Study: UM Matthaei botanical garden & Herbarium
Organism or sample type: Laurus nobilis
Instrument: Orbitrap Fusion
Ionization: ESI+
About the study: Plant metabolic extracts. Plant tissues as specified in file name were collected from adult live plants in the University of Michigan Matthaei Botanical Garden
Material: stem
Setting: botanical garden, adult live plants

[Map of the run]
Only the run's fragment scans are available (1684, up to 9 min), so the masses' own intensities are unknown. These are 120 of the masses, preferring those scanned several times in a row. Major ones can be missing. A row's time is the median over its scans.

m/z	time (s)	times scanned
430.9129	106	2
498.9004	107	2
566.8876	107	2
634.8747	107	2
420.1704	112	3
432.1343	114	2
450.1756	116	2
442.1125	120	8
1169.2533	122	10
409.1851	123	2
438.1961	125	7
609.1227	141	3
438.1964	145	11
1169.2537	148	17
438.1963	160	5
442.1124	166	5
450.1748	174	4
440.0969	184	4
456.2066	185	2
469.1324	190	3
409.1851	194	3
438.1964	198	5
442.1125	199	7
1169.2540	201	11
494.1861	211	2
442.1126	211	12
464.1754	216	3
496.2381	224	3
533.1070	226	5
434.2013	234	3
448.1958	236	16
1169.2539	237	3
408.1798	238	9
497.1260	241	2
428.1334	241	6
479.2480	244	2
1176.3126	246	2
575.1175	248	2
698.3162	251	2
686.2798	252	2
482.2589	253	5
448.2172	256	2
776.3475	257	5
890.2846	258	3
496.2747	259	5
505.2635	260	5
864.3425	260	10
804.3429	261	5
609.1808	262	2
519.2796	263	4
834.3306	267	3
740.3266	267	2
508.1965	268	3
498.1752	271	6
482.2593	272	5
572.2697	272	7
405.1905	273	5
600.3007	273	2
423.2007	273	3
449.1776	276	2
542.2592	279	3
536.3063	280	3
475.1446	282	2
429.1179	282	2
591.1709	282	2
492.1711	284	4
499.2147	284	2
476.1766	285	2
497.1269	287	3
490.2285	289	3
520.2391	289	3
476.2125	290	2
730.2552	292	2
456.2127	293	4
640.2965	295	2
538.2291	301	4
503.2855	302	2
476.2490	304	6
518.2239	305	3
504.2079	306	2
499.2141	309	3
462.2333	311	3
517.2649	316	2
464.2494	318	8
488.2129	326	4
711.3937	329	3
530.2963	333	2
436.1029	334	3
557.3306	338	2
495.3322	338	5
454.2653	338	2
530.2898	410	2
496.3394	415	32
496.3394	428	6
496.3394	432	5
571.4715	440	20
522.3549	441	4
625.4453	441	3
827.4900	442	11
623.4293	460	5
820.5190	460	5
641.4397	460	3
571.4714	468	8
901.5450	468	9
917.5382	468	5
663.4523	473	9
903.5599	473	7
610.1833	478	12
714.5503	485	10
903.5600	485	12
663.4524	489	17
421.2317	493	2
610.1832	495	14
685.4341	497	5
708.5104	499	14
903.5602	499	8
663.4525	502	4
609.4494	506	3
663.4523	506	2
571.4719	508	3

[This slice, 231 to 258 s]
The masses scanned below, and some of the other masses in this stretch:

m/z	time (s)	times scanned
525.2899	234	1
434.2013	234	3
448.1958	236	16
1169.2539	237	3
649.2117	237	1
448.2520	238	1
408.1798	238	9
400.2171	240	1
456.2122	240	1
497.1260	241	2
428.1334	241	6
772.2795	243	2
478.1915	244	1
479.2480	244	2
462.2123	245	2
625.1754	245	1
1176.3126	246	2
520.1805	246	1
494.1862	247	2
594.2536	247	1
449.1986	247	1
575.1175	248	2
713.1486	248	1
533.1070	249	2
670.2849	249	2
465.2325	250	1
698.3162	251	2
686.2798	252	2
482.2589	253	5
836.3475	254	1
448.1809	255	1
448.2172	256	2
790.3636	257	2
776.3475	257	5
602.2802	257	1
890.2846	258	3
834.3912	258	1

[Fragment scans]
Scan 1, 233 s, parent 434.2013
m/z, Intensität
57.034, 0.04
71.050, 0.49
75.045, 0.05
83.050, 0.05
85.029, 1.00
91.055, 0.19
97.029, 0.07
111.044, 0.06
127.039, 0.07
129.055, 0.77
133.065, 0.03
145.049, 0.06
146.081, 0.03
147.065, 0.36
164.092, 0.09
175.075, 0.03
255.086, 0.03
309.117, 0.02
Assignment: Ion C19H32NO10+, likely [M+NH4]+ of C19H28O10; structure open. Estimated probability 1.00.
Peaks:
  m/z 71.050 C4H7O+
  m/z 75.045 C3H7O2+
  m/z 83.050 C5H7O+
  m/z 85.029 C4H5O2+
  m/z 91.055 C7H7+
  m/z 97.029 C5H5O2+
  m/z 111.044 C6H7O2+
  m/z 127.039 C6H7O3+
  m/z 129.055 C6H9O3+
  m/z 145.049 C6H9O4+
  m/z 147.065 C6H11O4+
  m/z 164.092 C6H14NO4+
Ranked candidates for C19H28O10 [M+NH4]+:
  hydrangeifolin I, CC1OC(OCC2OC(OCc3ccccc3)C(O)C(O)C2O)C(O)C(O)C1O, p=0.15
  CC1OC(OC2C(OCc3ccccc3)OC(CO)C(O)C2O)C(O)C(O)C1O, p=0.12
  none of these, p=0.73

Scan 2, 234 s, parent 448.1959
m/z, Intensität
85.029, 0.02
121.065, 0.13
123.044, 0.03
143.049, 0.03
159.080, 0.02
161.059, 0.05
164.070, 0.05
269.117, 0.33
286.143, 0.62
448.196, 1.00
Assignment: Tentatively COc1cc2c(cc1O)C(Cc1ccc(OC3OC(CO)C(O)C(O)C3O)cc1)NCC2 or a related isomer (C23H29NO8, [M+H]+). Estimated probability 0.52. Class: Isoquinolines and derivatives.
Peaks:
  m/z 85.029 C4H5O2+
  m/z 121.065 C8H9O+
  m/z 123.044 C7H7O2+
  m/z 143.049 C10H7O+
  m/z 161.059 C10H9O2+
  m/z 164.070 C9H10NO2+
  m/z 269.117 C17H17O3+
  m/z 286.143 C17H20NO3+
  m/z 448.196 C23H30NO8+ precursor

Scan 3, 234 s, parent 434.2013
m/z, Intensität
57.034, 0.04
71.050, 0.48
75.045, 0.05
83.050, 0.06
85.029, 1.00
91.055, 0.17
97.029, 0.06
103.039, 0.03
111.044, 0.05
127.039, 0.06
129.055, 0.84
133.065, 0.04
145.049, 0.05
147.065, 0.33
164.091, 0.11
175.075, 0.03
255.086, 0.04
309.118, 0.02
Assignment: Ion C19H32NO10+, likely [M+NH4]+ of C19H28O10; structure open. Estimated probability 1.00.
Peaks:
  m/z 71.050 C4H7O+
  m/z 75.045 C3H7O2+
  m/z 83.050 C5H7O+
  m/z 85.029 C4H5O2+
  m/z 91.055 C7H7+
  m/z 97.029 C5H5O2+
  m/z 111.044 C6H7O2+
  m/z 127.039 C6H7O3+
  m/z 129.055 C6H9O3+
  m/z 145.049 C6H9O4+
  m/z 147.065 C6H11O4+
  m/z 164.091 C6H14NO4+
  m/z 255.086 C12H15O6+
Ranked candidates for C19H28O10 [M+NH4]+:
  hydrangeifolin I, CC1OC(OCC2OC(OCc3ccccc3)C(O)C(O)C2O)C(O)C(O)C1O, p=0.15
  CC1OC(OC2C(OCc3ccccc3)OC(CO)C(O)C2O)C(O)C(O)C1O, p=0.12
  none of these, p=0.73

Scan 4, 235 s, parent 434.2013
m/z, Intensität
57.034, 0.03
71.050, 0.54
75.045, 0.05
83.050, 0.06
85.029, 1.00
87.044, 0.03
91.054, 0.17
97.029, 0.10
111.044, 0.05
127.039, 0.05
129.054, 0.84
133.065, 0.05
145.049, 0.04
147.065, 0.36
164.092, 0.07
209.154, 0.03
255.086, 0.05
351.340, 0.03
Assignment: Ion C19H32NO10+, likely [M+NH4]+ of C19H28O10; structure open. Estimated probability 1.00.
Peaks:
  m/z 71.050 C4H7O+
  m/z 75.045 C3H7O2+
  m/z 83.050 C5H7O+
  m/z 85.029 C4H5O2+
  m/z 91.054 C7H7+
  m/z 97.029 C5H5O2+
  m/z 111.044 C6H7O2+
  m/z 127.039 C6H7O3+
  m/z 129.054 C6H9O3+
  m/z 133.065 C9H9O+
  m/z 147.065 C6H11O4+
  m/z 164.092 C6H14NO4+
  m/z 255.086 C12H15O6+
Ranked candidates for C19H28O10 [M+NH4]+:
  hydrangeifolin I, CC1OC(OCC2OC(OCc3ccccc3)C(O)C(O)C2O)C(O)C(O)C1O, p=0.15
  CC1OC(OC2C(OCc3ccccc3)OC(CO)C(O)C2O)C(O)C(O)C1O, p=0.12
  none of these, p=0.73

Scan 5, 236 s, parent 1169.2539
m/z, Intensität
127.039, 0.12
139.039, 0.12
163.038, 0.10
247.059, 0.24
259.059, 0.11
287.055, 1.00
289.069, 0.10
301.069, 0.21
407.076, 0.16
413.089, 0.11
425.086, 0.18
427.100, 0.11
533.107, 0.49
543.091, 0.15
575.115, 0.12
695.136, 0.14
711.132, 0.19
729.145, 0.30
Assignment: Best ion formula, uncertain: C51H54NaO30+. Another ion of the same compound would help confirm this. Estimated probability 0.63.
Peaks:
  m/z 127.039 C6H7O3+
  m/z 139.039 C7H7O3+
  m/z 163.038 C9H7O3+
  m/z 287.055 C15H11O6+

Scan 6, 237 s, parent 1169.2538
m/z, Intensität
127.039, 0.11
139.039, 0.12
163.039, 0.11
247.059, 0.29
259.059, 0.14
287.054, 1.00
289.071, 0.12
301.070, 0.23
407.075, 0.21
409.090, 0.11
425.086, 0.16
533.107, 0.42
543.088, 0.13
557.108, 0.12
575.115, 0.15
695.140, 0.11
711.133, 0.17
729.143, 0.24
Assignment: Best ion formula, uncertain: C51H54NaO30+. Another ion of the same compound would help confirm this. Estimated probability 0.63.
Peaks:
  m/z 127.039 C6H7O3+
  m/z 139.039 C7H7O3+
  m/z 163.039 C9H7O3+
  m/z 289.071 C15H13O6+

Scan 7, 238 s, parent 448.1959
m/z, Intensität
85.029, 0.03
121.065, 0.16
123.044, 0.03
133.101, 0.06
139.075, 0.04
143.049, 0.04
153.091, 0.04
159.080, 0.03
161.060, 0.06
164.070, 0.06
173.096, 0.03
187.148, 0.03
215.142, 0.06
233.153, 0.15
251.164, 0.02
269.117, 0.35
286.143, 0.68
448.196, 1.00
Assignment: Ion C23H30NO8+, likely [M+H]+ of C23H29NO8; structure open. Estimated probability 0.97. Class: Isoquinolines and derivatives.
Peaks:
  m/z 85.029 C4H5O2+
  m/z 121.065 C8H9O+
  m/z 133.101 C10H13+
  m/z 139.075 C8H11O2+
  m/z 143.049 C10H7O+
  m/z 153.091 C9H13O2+
  m/z 159.080 C11H11O+
  m/z 161.060 C10H9O2+
  m/z 164.070 C9H10NO2+
  m/z 173.096 C12H13O+
  m/z 187.148 C14H19+
  m/z 215.142 C15H19O+
  m/z 233.153 C15H21O2+
  m/z 269.117 C17H17O3+
  m/z 286.143 C17H20NO3+
  m/z 448.196 C23H30NO8+ precursor

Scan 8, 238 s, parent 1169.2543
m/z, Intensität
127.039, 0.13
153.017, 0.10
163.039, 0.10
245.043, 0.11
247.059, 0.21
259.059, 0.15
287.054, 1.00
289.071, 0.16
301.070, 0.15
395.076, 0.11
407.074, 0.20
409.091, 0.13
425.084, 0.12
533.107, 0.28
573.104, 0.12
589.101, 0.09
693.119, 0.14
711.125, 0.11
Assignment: Best ion formula, uncertain: C51H54NaO30+. Another ion of the same compound would help confirm this. Estimated probability 0.69.
Peaks:
  m/z 127.039 C6H7O3+
  m/z 153.017 C7H5O4+
  m/z 163.039 C9H7O3+
  m/z 247.059 C13H11O5+
  m/z 289.071 C15H13O6+
  m/z 301.070 C16H13O6+
  m/z 425.084 C20H18NaO9+

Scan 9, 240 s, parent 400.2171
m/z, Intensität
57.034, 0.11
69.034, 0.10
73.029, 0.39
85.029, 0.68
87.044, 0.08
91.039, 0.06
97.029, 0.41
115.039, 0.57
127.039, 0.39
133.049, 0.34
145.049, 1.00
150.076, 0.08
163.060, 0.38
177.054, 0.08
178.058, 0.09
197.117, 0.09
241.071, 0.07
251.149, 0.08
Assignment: Ion C16H34NO10+, likely [M+NH4]+ of C16H30O10; structure open. Estimated probability 0.99. Class: Fatty Acyls.
Peaks:
  m/z 57.034 C3H5O+
  m/z 69.034 C4H5O+
  m/z 73.029 C3H5O2+
  m/z 85.029 C4H5O2+
  m/z 87.044 C4H7O2+
  m/z 91.039 C3H7O3+
  m/z 97.029 C5H5O2+
  m/z 115.039 C5H7O3+
  m/z 127.039 C6H7O3+
  m/z 133.049 C5H9O4+
  m/z 145.049 C6H9O4+
  m/z 150.076 C5H12NO4+
  m/z 163.060 C6H11O5+
  m/z 177.054 C10H9O3+
  m/z 197.117 C11H17O3+
  m/z 251.149 C11H23O6+
Ranked candidates for C16H30O10 [M+NH4]+:
  CC(C)CCOC1OC(COC2OCC(O)C(O)C2O)C(O)C(O)C1O, p=0.10
  CCCCCOC1OC(COC2OCC(O)C(O)C2O)C(O)C(O)C1O (in silico), p=0.08
  none of these, p=0.82

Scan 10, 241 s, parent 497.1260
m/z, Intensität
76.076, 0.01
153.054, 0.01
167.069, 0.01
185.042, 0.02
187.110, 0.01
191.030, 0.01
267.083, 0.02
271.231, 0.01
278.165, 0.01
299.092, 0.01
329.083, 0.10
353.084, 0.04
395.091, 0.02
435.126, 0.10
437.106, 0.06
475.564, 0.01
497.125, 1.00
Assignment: Ion C20H26NaO13+, likely [M+Na]+ of C20H26O13; structure open. Estimated probability 0.79.
Peaks:
  m/z 153.054 C8H9O3+
  m/z 167.069 C9H11O3+
  m/z 185.042 C6H10NaO5+
  m/z 187.110 C11H16NaO+
  m/z 191.030 C8H8NaO4+
  m/z 267.083 C11H16NaO6+
  m/z 299.092 C17H15O5+
  m/z 329.083 C12H18NaO9+
  m/z 353.084 C14H18NaO9+
  m/z 435.126 C19H24NaO10+ loss of CH2O3
  m/z 437.106 C18H22NaO11+ loss of C2H4O2
  m/z 497.125 C20H26NaO13+ precursor
Ranked candidates for C20H26O13 [M+Na]+:
  COc1cc(C(=O)O)ccc1OC1OC(COC(=O)CC(C)(O)CC(=O)O)C(O)C(O)C1O (in silico), p=0.18
  none of these, p=0.82

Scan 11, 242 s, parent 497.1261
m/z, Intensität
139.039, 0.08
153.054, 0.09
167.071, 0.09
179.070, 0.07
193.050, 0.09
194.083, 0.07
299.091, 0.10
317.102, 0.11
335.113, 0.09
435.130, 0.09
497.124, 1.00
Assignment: Ion C20H26NaO13+, likely [M+Na]+ of C20H26O13; structure open. A better scan would help confirm this. Estimated probability 0.74.
Peaks:
  m/z 139.039 C7H7O3+
  m/z 153.054 C8H9O3+
  m/z 167.071 C9H11O3+
  m/z 179.070 C10H11O3+
  m/z 193.050 C10H9O4+
  m/z 317.102 C17H17O6+
  m/z 335.113 C17H19O7+
  m/z 497.124 C20H26NaO13+ precursor
Ranked candidates for C20H26O13 [M+Na]+:
  COc1cc(C(=O)O)ccc1OC1OC(COC(=O)CC(C)(O)CC(=O)O)C(O)C(O)C1O (in silico), p=0.13
  none of these, p=0.87

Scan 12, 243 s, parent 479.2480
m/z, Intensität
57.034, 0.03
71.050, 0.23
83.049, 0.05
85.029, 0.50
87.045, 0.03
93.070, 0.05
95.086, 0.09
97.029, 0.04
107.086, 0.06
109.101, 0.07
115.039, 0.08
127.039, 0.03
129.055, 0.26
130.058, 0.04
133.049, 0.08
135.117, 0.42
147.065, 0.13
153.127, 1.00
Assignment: Composition C22H39O11+; not identified further. Estimated probability 0.99.
Peaks:
  m/z 71.050 C4H7O+
  m/z 83.049 C5H7O+
  m/z 85.029 C4H5O2+
  m/z 93.070 C7H9+
  m/z 95.086 C7H11+
  m/z 107.086 C8H11+
  m/z 109.101 C8H13+
  m/z 115.039 C5H7O3+
  m/z 129.055 C6H9O3+
  m/z 133.049 C5H9O4+
  m/z 135.117 C10H15+
  m/z 147.065 C6H11O4+
  m/z 153.127 C10H17O+

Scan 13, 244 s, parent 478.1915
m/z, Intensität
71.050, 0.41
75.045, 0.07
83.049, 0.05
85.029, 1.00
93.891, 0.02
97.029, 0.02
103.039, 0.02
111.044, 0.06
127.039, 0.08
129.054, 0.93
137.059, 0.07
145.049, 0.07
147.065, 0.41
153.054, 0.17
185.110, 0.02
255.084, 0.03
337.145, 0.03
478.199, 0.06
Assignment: Level 2: C20H28O12 | [M+NH4]+ | C1(Oc2ccccc2C(=O)OC)OC(CO)C(O)C(O)C1OC1OC(C)C(O)C(O)C1O Regioisomers cannot be ruled out by MS2.
Peaks:
  m/z 71.050 C4H7O+
  m/z 75.045 C3H7O2+
  m/z 83.049 C5H7O+
  m/z 85.029 C4H5O2+
  m/z 97.029 C5H5O2+
  m/z 103.039 C4H7O3+
  m/z 111.044 C6H7O2+
  m/z 127.039 C6H7O3+
  m/z 129.054 C6H9O3+
  m/z 145.049 C6H9O4+
  m/z 147.065 C6H11O4+
  m/z 153.054 C8H9O3+

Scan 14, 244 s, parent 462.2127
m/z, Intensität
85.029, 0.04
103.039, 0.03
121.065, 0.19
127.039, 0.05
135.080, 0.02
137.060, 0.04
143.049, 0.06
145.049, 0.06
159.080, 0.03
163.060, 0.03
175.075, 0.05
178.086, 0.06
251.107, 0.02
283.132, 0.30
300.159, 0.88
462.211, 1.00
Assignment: Ion C24H32NO8+, likely [M+H]+ of C24H31NO8; structure open. Estimated probability 0.99.
Peaks:
  m/z 85.029 C4H5O2+
  m/z 121.065 C8H9O+
  m/z 127.039 C6H7O3+
  m/z 137.060 C8H9O2+
  m/z 143.049 C10H7O+
  m/z 145.049 C6H9O4+
  m/z 175.075 C11H11O2+
  m/z 178.086 C10H12NO2+
  m/z 283.132 C18H19O3+
  m/z 300.159 C18H22NO3+
  m/z 462.211 C24H32NO8+ precursor

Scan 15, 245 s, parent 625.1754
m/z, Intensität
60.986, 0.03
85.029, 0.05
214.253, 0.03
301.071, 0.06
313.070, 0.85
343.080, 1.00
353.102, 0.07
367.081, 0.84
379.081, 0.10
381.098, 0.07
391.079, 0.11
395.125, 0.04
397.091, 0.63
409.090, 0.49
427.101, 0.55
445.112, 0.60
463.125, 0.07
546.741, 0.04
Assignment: Composition C28H33O16+; not identified further. Estimated probability 1.00. Class: Flavonoids.
Peaks:
  m/z 85.029 C4H5O2+
  m/z 301.071 C16H13O6+
  m/z 313.070 C17H13O6+
  m/z 343.080 C18H15O7+
  m/z 353.102 C20H17O6+
  m/z 367.081 C20H15O7+
  m/z 381.098 C21H17O7+
  m/z 397.091 C21H17O8+
  m/z 427.101 C22H19O9+
  m/z 445.112 C22H21O10+
  m/z 463.125 C22H23O11+

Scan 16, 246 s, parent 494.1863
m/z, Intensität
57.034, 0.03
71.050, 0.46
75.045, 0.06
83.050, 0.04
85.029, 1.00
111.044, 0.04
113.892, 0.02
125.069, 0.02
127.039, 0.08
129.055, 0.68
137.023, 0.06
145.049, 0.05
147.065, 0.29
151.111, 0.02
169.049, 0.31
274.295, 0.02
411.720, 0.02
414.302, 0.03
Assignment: Tentatively COc1cc(C(=O)O)ccc1OC1OC(CO)C(O)C(O)C1OC1OC(C)C(O)C(O)C1O or a related isomer (C20H28O13, [M+NH4]+). Estimated probability 0.52.
Peaks:
  m/z 71.050 C4H7O+
  m/z 75.045 C3H7O2+
  m/z 85.029 C4H5O2+
  m/z 111.044 C6H7O2+
  m/z 127.039 C6H7O3+
  m/z 129.055 C6H9O3+
  m/z 137.023 C7H5O3+
  m/z 145.049 C6H9O4+
  m/z 147.065 C6H11O4+
  m/z 169.049 C8H9O4+

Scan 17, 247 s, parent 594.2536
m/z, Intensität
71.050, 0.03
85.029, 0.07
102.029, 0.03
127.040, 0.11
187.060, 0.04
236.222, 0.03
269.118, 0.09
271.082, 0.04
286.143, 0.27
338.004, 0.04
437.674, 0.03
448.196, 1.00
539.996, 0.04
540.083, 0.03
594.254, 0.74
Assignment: Mass differences fit C6H10O4 to 448.196. Fragments with one fitting formula: 127.040 C6H7O3+, 85.029 C4H5O2+.

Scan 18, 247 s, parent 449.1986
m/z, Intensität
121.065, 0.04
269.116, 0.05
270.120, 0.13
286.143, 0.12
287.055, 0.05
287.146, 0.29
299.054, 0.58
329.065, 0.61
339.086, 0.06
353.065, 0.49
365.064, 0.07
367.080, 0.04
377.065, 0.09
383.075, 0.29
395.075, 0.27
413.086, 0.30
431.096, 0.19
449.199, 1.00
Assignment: Best ion formula, uncertain: C23H30NO8+. What was isolated is the M+1 isotope of that ion.

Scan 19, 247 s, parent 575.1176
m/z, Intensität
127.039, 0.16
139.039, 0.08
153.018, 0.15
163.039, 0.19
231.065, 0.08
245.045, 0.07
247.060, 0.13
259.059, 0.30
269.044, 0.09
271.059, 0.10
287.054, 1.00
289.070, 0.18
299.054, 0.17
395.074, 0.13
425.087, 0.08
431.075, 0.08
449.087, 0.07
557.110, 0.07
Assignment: Ion C30H23O12+, likely [M+H]+ of C30H22O12; structure open. Estimated probability 0.98.
Peaks:
  m/z 127.039 C6H7O3+
  m/z 139.039 C7H7O3+
  m/z 153.018 C7H5O4+
  m/z 163.039 C9H7O3+
  m/z 231.065 C13H11O4+
  m/z 245.045 C13H9O5+
  m/z 247.060 C13H11O5+
  m/z 259.059 C14H11O5+
  m/z 269.044 C15H9O5+
  m/z 271.059 C15H11O5+
  m/z 287.054 C15H11O6+
  m/z 289.070 C15H13O6+
  m/z 299.054 C16H11O6+
  m/z 395.074 C21H15O8+
  m/z 425.087 C22H17O9+
  m/z 431.075 C24H15O8+
  m/z 449.087 C24H17O9+
  m/z 557.110 C30H21O11+ loss of H2O
Ranked candidates for C30H22O12 [M+H]+:
  O=C1Cc2c(O)cc3c(c2OC1c1ccc(O)c(O)c1)C1c2c(O)cc(O)cc2OC(c2ccc(O)c(O)c2)(O3)C1O (in silico), p=0.06
  O=C1Cc2c(O)cc(O)c(C3C(=O)C(c4ccc(O)c(O)c4)Oc4cc(O)cc(O)c43)c2OC1c1ccc(O)c(O)c1, p=0.04
  none of these, p=0.90

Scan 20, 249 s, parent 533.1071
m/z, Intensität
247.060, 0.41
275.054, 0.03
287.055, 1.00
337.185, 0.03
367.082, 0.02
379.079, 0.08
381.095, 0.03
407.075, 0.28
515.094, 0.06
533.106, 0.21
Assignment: Ion C28H21O11+, likely [M+H]+ of C28H20O11; structure open. Estimated probability 0.78.
Peaks:
  m/z 247.060 C13H11O5+
  m/z 287.055 C15H11O6+
  m/z 379.079 C21H15O7+
  m/z 407.075 C22H15O8+
  m/z 515.094 C28H19O10+ loss of H2O
  m/z 533.106 C28H21O11+ precursor

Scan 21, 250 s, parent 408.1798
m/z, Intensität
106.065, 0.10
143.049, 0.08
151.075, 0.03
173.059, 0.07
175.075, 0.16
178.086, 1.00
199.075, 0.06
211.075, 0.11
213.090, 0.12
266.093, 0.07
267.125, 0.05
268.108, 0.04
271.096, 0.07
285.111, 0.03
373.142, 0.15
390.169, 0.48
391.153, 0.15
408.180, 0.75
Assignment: Ion C24H26NO5+, likely [M+H]+ of C24H25NO5; structure open. Estimated probability 1.00.
Peaks:
  m/z 106.065 C7H8N+
  m/z 143.049 C10H7O+
  m/z 173.059 C11H9O2+
  m/z 175.075 C11H11O2+
  m/z 178.086 C10H12NO2+
  m/z 199.075 C13H11O2+
  m/z 211.075 C14H11O2+
  m/z 213.090 C14H13O2+
  m/z 271.096 C16H15O4+
  m/z 373.142 C24H21O4+ loss of H2O + NH3
  m/z 390.169 C24H24NO4+ loss of H2O
  m/z 391.153 C24H23O5+ loss of NH3
  m/z 408.180 C24H26NO5+ precursor
Ranked candidates for C24H25NO5 [M+H]+:
  COc1cc2c(cc1O)C(Cc1ccc(Oc3cc(CO)ccc3O)cc1)NCC2 (in silico), p=0.21
  none of these, p=0.79

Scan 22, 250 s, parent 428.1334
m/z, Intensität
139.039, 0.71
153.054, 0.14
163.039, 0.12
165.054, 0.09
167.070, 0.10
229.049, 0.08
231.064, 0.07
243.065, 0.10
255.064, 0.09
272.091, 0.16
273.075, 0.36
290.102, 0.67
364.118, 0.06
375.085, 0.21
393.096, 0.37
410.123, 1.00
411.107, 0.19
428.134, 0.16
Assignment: Ion C22H22NO8+, likely [M+H]+ of C22H21NO8; structure open. Estimated probability 0.91.
Peaks:
  m/z 139.039 C7H7O3+
  m/z 153.054 C8H9O3+
  m/z 163.039 C9H7O3+
  m/z 165.054 C9H9O3+
  m/z 167.070 C9H11O3+
  m/z 229.049 C13H9O4+
  m/z 231.064 C13H11O4+
  m/z 243.065 C14H11O4+
  m/z 255.064 C15H11O4+
  m/z 272.091 C15H14NO4+
  m/z 273.075 C15H13O5+
  m/z 290.102 C15H16NO5+
  m/z 364.118 C21H18NO5+ loss of CH2O2 + H2O
  m/z 375.085 C22H15O6+ loss of 2 H2O + NH3
  m/z 393.096 C22H17O7+ loss of H2O + NH3
  m/z 410.123 C22H20NO7+ loss of H2O
  m/z 411.107 C22H19O8+ loss of NH3
  m/z 428.134 C22H22NO8+ precursor

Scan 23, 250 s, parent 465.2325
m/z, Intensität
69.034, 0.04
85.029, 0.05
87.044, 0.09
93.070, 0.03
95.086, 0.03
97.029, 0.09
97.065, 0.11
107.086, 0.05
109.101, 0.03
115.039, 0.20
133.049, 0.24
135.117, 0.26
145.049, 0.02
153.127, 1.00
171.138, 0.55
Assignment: Composition C21H37O11+; not identified further. Estimated probability 1.00.
Peaks:
  m/z 69.034 C4H5O+
  m/z 85.029 C4H5O2+
  m/z 87.044 C4H7O2+
  m/z 97.029 C5H5O2+
  m/z 97.065 C6H9O+
  m/z 107.086 C8H11+
  m/z 115.039 C5H7O3+
  m/z 133.049 C5H9O4+
  m/z 135.117 C10H15+
  m/z 153.127 C10H17O+
  m/z 171.138 C10H19O2+

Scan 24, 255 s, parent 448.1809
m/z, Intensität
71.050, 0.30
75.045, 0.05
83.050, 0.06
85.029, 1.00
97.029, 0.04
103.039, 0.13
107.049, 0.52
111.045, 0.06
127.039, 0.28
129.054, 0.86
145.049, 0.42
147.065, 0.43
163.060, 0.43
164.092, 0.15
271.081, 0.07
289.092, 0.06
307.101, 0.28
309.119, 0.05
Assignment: Ion C19H30NO11+, likely [M+NH4]+ of C19H26O11; structure open. Estimated probability 0.94.
Peaks:
  m/z 71.050 C4H7O+
  m/z 75.045 C3H7O2+
  m/z 83.050 C5H7O+
  m/z 85.029 C4H5O2+
  m/z 97.029 C5H5O2+
  m/z 103.039 C4H7O3+
  m/z 107.049 C7H7O+
  m/z 111.045 C6H7O2+
  m/z 127.039 C6H7O3+
  m/z 129.054 C6H9O3+
  m/z 145.049 C6H9O4+
  m/z 147.065 C6H11O4+
  m/z 163.060 C6H11O5+
  m/z 164.092 C6H14NO4+
  m/z 271.081 C12H15O7+
  m/z 289.092 C12H17O8+
  m/z 307.101 C12H19O9+
  m/z 309.119 C12H21O9+
Ranked candidates for C19H26O11 [M+NH4]+:
  CC1OC(OCC2OC(OC(=O)c3ccccc3)C(O)C(O)C2O)C(O)C(O)C1O (in silico), p=0.11
  none of these, p=0.89

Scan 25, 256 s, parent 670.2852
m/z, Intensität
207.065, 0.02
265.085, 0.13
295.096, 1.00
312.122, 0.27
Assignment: Tentative formulas, best first: C35H44NO12+ 0.21.

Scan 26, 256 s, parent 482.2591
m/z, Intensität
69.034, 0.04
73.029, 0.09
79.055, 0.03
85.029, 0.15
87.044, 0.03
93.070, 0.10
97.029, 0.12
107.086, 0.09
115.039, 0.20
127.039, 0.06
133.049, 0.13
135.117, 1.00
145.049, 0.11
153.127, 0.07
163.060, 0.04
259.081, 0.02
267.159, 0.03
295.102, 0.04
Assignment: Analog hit: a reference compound | CC(O)C=CC1C(C)CC(OC2OC(COC3OCC(O)(CO)C3O)C(O)C(O)C2O)CC1(C)C | [M+NH4]+ | delta -42.0470 | -C3H6. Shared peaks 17, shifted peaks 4. Likely C21H36O11, observed as [M+NH4]+. The link is tentative.
Peaks:
  m/z 69.034 C4H5O+
  m/z 79.055 C6H7+
  m/z 85.029 C4H5O2+
  m/z 87.044 C4H7O2+
  m/z 93.070 C7H9+
  m/z 97.029 C5H5O2+
  m/z 107.086 C8H11+
  m/z 115.039 C5H7O3+
  m/z 127.039 C6H7O3+
  m/z 133.049 C5H9O4+
  m/z 135.117 C10H15+
  m/z 145.049 C6H9O4+
  m/z 153.127 C10H17O+
  m/z 163.060 C6H11O5+
  m/z 259.081 C11H15O7+
  m/z 295.102 C11H19O9+

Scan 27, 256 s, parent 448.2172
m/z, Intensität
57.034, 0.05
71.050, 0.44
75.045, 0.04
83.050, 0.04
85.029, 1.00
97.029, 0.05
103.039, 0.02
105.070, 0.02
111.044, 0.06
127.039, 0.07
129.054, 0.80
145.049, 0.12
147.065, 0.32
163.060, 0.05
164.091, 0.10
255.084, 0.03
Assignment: Tentatively CC1OC(OC2C(O)C(CO)OC(OCCc3ccccc3)C2O)C(O)C(O)C1O or a related isomer (C20H30O10, [M+NH4]+). Estimated probability 0.52.
Peaks:
  m/z 57.034 C3H5O+
  m/z 71.050 C4H7O+
  m/z 75.045 C3H7O2+
  m/z 85.029 C4H5O2+
  m/z 97.029 C5H5O2+
  m/z 111.044 C6H7O2+
  m/z 127.039 C6H7O3+
  m/z 129.054 C6H9O3+
  m/z 145.049 C6H9O4+
  m/z 147.065 C6H11O4+
  m/z 163.060 C6H11O5+
  m/z 164.091 C6H14NO4+

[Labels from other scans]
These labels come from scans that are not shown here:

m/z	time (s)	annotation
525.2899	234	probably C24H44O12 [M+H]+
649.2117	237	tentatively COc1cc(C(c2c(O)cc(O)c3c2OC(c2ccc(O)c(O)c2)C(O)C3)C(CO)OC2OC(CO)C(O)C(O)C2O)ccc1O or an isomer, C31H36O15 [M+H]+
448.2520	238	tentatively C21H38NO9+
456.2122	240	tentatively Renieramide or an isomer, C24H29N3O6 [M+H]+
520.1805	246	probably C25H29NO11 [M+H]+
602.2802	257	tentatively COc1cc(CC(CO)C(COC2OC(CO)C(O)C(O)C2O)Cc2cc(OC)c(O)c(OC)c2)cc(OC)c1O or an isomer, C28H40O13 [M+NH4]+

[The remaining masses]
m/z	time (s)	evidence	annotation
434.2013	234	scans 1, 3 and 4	probably C19H28O10 [M+NH4]+
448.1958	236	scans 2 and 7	tentatively COc1cc2c(cc1O)C(Cc1ccc(OC3OC(CO)C(O)C(O)C3O)cc1)NCC2 or an isomer, C23H29NO8 [M+H]+
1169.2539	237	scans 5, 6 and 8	tentatively C51H54NaO30+
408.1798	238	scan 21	probably C24H25NO5 [M+H]+
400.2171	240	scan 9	probably C16H30O10 [M+NH4]+
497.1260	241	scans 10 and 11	probably C20H26O13 [M+Na]+
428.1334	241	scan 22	probably C22H21NO8 [M+H]+
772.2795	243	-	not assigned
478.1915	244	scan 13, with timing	putatively COC(=O)c1ccccc1OC1OC(CO)C(O)C(O)C1OC1OC(C)C(O)C(O)C1O or an isomer, C20H28O12 [M+NH4]+, though it may just be [M+Na]+ of the molecule that gives 456.2122 (tentatively Renieramide or an isomer)
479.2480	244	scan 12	C22H39O11+
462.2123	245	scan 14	probably C24H31NO8 [M+H]+
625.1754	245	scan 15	C28H33O16+
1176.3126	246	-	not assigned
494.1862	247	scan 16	tentatively COc1cc(C(=O)O)ccc1OC1OC(CO)C(O)C(O)C1OC1OC(C)C(O)C(O)C1O or an isomer, C20H28O13 [M+NH4]+
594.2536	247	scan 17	not assigned
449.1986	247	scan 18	perhaps an isotope peak of C23H30NO8+
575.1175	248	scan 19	probably C30H22O12 [M+H]+
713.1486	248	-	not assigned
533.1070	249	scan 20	probably C28H20O11 [M+H]+
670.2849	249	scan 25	not assigned
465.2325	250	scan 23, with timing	probably [M+H]+ of the molecule that gives 482.2589 (C21H36O11)
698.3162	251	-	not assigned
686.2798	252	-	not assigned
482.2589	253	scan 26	probably C21H36O11 [M+NH4]+
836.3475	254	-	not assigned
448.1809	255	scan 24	probably C19H26O11 [M+NH4]+
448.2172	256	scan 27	tentatively CC1OC(OC2C(O)C(CO)OC(OCCc3ccccc3)C2O)C(O)C(O)C1O or an isomer, C20H30O10 [M+NH4]+
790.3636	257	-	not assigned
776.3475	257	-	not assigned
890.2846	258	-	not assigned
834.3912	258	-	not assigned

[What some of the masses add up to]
- At 253 s, 2 masses probably come from one molecule, C21H36O11: 482.2589 [M+NH4]+ and 465.2325 [M+H]+.